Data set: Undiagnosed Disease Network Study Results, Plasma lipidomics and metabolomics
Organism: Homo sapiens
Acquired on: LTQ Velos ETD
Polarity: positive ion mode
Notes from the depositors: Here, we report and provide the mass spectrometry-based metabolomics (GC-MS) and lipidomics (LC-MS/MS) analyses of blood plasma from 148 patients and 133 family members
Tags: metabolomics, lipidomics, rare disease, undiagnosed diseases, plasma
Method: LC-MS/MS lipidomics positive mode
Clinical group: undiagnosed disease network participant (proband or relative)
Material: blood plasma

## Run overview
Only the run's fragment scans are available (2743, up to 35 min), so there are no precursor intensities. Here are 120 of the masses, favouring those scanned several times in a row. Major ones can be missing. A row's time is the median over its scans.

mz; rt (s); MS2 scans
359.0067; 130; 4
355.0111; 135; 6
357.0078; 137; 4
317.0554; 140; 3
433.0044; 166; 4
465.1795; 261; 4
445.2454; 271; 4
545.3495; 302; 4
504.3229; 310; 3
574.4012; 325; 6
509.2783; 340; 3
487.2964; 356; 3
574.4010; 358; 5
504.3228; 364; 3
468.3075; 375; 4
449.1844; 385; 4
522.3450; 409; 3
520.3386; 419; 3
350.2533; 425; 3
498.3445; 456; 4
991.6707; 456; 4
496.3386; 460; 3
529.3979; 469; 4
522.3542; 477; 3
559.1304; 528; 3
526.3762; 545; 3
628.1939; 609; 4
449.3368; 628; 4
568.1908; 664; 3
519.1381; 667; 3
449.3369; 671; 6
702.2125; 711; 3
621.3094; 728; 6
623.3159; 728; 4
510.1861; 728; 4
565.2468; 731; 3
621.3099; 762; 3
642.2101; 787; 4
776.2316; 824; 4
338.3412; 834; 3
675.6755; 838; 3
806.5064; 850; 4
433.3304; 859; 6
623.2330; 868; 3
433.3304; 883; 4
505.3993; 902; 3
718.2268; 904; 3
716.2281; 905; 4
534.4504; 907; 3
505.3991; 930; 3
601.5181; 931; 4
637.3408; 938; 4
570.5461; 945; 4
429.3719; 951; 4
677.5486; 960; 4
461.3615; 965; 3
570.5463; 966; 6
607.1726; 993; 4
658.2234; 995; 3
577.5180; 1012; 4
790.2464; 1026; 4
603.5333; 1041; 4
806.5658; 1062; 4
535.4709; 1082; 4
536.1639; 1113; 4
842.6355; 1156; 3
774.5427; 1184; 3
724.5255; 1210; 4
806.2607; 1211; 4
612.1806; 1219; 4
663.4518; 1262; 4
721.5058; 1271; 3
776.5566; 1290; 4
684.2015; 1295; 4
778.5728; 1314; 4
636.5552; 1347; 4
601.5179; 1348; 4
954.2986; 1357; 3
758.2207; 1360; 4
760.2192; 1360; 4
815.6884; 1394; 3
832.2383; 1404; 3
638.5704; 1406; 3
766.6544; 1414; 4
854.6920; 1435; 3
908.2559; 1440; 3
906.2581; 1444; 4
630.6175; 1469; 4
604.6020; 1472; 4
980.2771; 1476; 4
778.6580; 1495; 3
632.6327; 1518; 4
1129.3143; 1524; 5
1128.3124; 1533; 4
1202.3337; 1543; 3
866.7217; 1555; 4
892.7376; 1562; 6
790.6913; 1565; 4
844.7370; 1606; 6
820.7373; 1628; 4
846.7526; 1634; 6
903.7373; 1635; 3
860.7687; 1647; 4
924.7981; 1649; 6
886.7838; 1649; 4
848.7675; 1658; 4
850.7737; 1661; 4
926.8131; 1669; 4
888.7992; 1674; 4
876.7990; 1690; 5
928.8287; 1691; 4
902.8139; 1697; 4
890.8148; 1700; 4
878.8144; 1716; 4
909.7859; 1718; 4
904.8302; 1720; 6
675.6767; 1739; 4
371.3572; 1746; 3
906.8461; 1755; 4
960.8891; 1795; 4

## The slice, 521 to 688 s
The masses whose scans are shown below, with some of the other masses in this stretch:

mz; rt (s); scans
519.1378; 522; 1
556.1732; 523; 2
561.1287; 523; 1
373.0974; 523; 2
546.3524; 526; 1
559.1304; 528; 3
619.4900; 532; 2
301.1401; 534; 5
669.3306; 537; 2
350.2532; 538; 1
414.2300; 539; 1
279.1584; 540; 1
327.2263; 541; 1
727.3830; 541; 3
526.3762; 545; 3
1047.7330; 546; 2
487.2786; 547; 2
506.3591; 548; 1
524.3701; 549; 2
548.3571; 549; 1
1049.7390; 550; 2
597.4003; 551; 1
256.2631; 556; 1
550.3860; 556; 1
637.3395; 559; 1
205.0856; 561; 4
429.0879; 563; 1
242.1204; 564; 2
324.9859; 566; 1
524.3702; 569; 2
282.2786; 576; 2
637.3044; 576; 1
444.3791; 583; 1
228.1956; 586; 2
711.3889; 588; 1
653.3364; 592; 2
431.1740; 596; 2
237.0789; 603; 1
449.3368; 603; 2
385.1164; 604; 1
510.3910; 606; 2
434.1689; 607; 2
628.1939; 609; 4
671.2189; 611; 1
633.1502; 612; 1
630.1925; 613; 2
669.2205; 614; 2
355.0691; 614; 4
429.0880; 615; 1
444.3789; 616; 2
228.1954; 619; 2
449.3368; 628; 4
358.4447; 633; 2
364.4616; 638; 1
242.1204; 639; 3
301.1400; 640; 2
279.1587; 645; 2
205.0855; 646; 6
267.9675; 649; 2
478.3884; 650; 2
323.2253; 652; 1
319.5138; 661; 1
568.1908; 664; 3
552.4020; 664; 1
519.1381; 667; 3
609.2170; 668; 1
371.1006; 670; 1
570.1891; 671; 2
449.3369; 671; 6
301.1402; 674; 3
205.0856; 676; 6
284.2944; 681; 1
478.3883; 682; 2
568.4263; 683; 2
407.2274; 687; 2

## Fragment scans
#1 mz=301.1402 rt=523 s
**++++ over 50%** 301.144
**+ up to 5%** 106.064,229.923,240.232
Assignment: Ion formula probably C16H22NaO4+. This scan alone may not settle the call.

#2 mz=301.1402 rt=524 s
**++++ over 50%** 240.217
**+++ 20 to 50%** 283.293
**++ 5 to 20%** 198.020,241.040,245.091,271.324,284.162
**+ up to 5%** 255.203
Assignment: Ion formula probably C16H22NaO4+. This scan alone may not settle the call. Some main peaks are unassigned, so the spectrum may be mixed.

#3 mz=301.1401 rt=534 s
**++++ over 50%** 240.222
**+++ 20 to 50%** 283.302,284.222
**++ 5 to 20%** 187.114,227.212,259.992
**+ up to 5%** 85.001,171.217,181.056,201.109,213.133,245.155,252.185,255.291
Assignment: Ion formula probably C16H22NaO4+. Some main peaks are unassigned, so the spectrum may be mixed.

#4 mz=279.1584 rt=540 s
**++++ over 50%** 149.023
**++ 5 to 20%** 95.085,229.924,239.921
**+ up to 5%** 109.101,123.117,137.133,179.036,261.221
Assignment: Tentatively Dibutyl phthalate, CCCCOC(=O)c1ccccc1C(=O)OCCCC or a related isomer (C16H22O4, [M+H]+). Estimated probability 0.51. Likely class: Benzene and substituted derivatives.
Peak assignments: 149.023: C8H5O3+; 109.101: C8H13+; 95.085: C7H11+

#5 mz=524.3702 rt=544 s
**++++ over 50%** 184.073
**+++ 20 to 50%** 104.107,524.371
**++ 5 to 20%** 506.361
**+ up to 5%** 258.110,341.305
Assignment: lysophosphatidylcholine; LPC 18:0; C26H54NO7P; [M+H]+.
Peak assignments: 524.371: C26H55NO7P+ (precursor); 506.361: C26H53NO6P+ loss of H2O; 184.073: C5H15NO4P+; 104.107: C5H14NO+

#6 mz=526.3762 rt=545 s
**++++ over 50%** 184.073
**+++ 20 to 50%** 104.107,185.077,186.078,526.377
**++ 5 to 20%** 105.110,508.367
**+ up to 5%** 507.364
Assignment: Ion formula C26H55NO7P+; adduct and structure open. Estimated probability 0.98. Likely class: Glycerophospholipids. The selected precursor is its M+2 isotope peak.

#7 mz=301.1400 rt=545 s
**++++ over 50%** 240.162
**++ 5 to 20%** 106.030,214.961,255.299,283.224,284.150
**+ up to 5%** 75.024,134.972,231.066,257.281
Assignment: Ion formula probably C16H22NaO4+. This scan alone may not settle the call. Some main peaks are unassigned, so the spectrum may be mixed.

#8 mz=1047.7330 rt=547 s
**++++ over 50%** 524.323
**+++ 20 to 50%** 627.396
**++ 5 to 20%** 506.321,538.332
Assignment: Elutes with scan 5, and the two masses fit one molecule, C26H54NO7P, as [M+H]+ there and [2M+H]+ here. So this ion is probably C52H109N2O14P2+.

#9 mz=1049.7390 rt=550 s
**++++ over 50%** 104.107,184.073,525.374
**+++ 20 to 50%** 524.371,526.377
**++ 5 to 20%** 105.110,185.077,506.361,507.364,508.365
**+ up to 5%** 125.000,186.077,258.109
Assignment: Ion formula probably C52H109N2O14P2+. The selected precursor is its M+2 isotope peak. Estimated probability 0.70.

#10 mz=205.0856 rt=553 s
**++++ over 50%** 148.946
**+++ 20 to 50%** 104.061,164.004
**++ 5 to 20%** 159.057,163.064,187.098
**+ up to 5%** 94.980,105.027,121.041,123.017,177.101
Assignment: Ion formula probably C12H13O3+. This scan alone may not settle the call. Some main peaks are unassigned, so the spectrum may be mixed.

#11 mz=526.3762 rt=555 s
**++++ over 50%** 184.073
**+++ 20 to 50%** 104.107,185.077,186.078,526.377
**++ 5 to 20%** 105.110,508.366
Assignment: Ion formula C26H55NO7P+; adduct and structure open. Estimated probability 0.98. Likely class: Glycerophospholipids. The selected precursor is its M+2 isotope peak.

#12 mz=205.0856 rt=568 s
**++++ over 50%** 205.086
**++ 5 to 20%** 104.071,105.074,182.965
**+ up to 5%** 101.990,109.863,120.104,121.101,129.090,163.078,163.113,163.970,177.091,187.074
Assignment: Ion formula probably C12H13O3+. This scan alone may not settle the call.

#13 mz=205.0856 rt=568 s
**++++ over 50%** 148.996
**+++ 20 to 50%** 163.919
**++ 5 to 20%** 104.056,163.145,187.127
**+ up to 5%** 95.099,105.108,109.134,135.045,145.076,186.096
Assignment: Ion formula C12H13O3+; adduct and structure open. This scan alone may not settle the call. Some main peaks are unassigned, so the spectrum may be mixed.

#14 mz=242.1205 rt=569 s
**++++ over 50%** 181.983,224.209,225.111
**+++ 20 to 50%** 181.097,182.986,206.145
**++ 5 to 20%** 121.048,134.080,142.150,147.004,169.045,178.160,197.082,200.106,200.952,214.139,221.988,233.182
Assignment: Ion formula probably C12H20NO2S+. This scan alone may not settle the call. Some main peaks are unassigned, so the spectrum may be mixed.

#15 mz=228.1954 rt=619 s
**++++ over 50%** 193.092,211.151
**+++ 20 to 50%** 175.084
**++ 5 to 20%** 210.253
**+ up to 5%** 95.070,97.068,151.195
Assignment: Ion formula probably C13H26NO2+. Some main peaks are unassigned, so the spectrum may be mixed.

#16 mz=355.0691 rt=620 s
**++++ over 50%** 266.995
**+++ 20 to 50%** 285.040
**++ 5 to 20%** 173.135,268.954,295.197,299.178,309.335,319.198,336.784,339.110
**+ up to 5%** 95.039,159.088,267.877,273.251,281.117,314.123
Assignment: Reads as siloxane background ion. This scan alone may not settle the call. Estimated probability 0.93.

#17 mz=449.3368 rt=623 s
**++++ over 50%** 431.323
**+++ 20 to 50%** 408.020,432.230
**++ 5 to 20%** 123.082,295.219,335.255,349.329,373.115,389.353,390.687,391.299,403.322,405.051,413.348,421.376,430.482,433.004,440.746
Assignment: Ion formula probably C26H45N2O4+.

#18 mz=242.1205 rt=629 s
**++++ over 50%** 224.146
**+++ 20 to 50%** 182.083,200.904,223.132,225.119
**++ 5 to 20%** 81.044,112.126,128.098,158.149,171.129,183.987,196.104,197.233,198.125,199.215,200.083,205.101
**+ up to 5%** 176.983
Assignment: Ion formula probably C12H20NO2S+. This scan alone may not settle the call. Some main peaks are unassigned, so the spectrum may be mixed.

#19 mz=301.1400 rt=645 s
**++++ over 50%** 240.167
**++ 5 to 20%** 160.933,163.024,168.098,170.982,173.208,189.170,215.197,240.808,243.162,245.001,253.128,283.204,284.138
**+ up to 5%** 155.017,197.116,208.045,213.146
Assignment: Ion formula probably C16H22NaO4+. This scan alone may not settle the call. Some main peaks are unassigned, so the spectrum may be mixed.

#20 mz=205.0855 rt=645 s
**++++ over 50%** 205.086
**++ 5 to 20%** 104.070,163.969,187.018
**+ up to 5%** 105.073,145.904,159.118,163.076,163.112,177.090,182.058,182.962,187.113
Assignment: Ion formula probably C12H13O3+. This scan alone may not settle the call.

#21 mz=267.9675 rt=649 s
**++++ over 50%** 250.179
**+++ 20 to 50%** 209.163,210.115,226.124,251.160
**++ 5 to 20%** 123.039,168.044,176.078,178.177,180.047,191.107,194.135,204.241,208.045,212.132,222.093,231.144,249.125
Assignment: Reads as inorganic or metal-containing ion. This scan alone may not settle the call. Estimated probability 0.78.

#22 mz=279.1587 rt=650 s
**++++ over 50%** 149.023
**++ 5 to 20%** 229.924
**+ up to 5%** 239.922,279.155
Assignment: Likely formula C16H22O4 ([M+H]+, ion C16H23O4+). Estimated probability 0.92. Likely class: Benzene and substituted derivatives.
Peak assignments: 149.023: C8H5O3+

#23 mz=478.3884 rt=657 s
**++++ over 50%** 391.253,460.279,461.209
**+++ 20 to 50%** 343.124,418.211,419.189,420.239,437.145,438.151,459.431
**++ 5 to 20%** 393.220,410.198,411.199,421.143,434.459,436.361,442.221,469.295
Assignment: Ion formula probably C29H52NO4+. Some main peaks are unassigned, so the spectrum may be mixed.

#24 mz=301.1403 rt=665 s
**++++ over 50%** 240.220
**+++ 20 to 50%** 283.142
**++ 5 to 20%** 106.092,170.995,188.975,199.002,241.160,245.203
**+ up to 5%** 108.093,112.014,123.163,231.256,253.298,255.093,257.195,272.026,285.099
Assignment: Ion formula probably C16H22NaO4+. This scan alone may not settle the call. Some main peaks are unassigned, so the spectrum may be mixed.

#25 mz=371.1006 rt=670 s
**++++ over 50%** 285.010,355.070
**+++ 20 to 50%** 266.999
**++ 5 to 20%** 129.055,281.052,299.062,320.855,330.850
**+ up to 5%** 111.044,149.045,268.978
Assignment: Reads as siloxane background ion. This scan alone may not settle the call. Estimated probability 0.93.

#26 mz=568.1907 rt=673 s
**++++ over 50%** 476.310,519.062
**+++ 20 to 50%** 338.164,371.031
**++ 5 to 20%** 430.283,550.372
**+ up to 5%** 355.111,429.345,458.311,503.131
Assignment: Reads as siloxane background ion. This scan alone may not settle the call. Estimated probability 0.93.

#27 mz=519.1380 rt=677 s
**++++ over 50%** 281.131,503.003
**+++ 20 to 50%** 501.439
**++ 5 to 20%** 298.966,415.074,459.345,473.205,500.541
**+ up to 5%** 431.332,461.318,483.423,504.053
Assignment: Reads as siloxane background ion. This scan alone may not settle the call. Estimated probability 0.93.

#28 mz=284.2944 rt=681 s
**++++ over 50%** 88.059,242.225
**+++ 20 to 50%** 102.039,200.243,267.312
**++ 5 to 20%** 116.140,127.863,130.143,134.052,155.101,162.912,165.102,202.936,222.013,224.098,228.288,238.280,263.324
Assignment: Ion formula probably C18H38NO+. Some main peaks are unassigned, so the spectrum may be mixed.

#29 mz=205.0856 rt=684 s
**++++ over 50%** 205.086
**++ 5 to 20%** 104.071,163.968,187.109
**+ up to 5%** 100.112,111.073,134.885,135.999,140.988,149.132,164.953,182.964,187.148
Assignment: Ion formula probably C12H13O3+. This scan alone may not settle the call.

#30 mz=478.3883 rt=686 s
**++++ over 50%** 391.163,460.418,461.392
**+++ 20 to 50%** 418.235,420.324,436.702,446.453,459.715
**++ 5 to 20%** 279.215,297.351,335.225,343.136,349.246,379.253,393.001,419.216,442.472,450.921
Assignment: Ion formula probably C29H52NO4+. Some main peaks are unassigned, so the spectrum may be mixed.

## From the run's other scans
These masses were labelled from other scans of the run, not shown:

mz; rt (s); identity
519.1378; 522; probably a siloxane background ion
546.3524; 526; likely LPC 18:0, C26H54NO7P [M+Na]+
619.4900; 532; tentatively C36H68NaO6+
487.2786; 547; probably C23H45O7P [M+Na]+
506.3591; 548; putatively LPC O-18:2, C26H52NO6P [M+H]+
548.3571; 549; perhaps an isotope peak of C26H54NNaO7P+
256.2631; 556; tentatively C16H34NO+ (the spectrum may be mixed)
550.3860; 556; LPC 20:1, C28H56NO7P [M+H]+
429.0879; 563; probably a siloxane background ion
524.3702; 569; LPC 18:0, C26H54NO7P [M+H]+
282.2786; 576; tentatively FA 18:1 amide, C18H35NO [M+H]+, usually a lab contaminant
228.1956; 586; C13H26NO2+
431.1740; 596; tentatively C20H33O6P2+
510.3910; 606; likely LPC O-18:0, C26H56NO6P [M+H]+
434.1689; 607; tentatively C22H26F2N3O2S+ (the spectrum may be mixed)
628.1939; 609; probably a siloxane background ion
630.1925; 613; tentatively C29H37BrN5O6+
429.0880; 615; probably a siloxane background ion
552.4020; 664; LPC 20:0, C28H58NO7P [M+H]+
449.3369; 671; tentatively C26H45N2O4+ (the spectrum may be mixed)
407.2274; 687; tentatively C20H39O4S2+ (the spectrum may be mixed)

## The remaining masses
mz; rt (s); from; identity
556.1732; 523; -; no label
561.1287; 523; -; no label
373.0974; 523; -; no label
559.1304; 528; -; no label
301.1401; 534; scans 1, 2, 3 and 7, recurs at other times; tentatively C16H22NaO4+ (perhaps background, or a peak's tail)
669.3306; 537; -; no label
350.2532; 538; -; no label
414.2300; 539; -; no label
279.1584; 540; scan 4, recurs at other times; tentatively Dibutyl phthalate or an isomer, C16H22O4 [M+H]+, usually a lab contaminant (perhaps background, or a peak's tail)
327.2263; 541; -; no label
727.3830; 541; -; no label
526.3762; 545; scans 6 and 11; perhaps an isotope peak of C26H55NO7P+
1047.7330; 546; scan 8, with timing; probably [2M+H]+ of the molecule that gives 524.3701 (LPC 18:0)
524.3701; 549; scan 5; LPC 18:0, C26H54NO7P [M+H]+
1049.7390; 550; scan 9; perhaps an isotope peak of C52H109N2O14P2+
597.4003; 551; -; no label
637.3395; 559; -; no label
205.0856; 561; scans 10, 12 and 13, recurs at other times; tentatively C12H13O3+ (the spectrum may be mixed) (perhaps background, or a peak's tail)
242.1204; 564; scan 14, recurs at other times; tentatively C12H20NO2S+ (the spectrum may be mixed) (perhaps background, or a peak's tail)
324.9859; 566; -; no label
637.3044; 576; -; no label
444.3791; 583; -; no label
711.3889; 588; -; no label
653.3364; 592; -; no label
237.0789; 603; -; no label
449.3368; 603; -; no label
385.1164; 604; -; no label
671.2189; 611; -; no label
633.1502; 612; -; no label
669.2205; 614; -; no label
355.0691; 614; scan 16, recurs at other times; probably a siloxane background ion (perhaps background, or a peak's tail)
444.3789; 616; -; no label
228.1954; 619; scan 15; tentatively C13H26NO2+ (the spectrum may be mixed)
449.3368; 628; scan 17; tentatively C26H45N2O4+
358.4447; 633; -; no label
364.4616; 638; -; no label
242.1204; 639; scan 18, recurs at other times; tentatively C12H20NO2S+ (the spectrum may be mixed) (perhaps background, or a peak's tail)
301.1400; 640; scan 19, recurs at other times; tentatively C16H22NaO4+ (the spectrum may be mixed) (perhaps background, or a peak's tail)
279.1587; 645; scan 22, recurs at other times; probably C16H22O4 [M+H]+ (perhaps background, or a peak's tail)
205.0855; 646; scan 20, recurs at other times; tentatively C12H13O3+ (perhaps background, or a peak's tail)
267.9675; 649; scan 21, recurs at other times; probably an inorganic or metal-containing ion (perhaps background, or a peak's tail)
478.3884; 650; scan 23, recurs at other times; tentatively C29H52NO4+ (the spectrum may be mixed) (perhaps background, or a peak's tail)
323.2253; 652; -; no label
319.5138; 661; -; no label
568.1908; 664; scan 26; probably a siloxane background ion
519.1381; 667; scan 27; probably a siloxane background ion
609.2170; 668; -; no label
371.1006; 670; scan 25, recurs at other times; probably a siloxane background ion (perhaps background, or a peak's tail)
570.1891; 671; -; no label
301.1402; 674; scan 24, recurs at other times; tentatively C16H22NaO4+ (the spectrum may be mixed) (perhaps background, or a peak's tail)
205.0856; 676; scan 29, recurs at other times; tentatively C12H13O3+ (perhaps background, or a peak's tail)
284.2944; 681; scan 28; tentatively C18H38NO+ (the spectrum may be mixed)
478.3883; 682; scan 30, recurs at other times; tentatively C29H52NO4+ (the spectrum may be mixed) (perhaps background, or a peak's tail)
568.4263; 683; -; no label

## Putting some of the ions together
- At 549 s, 2 masses probably come from one molecule, LPC 18:0 (C26H54NO7P): 524.3701 [M+H]+ and 1047.7330 [2M+H]+.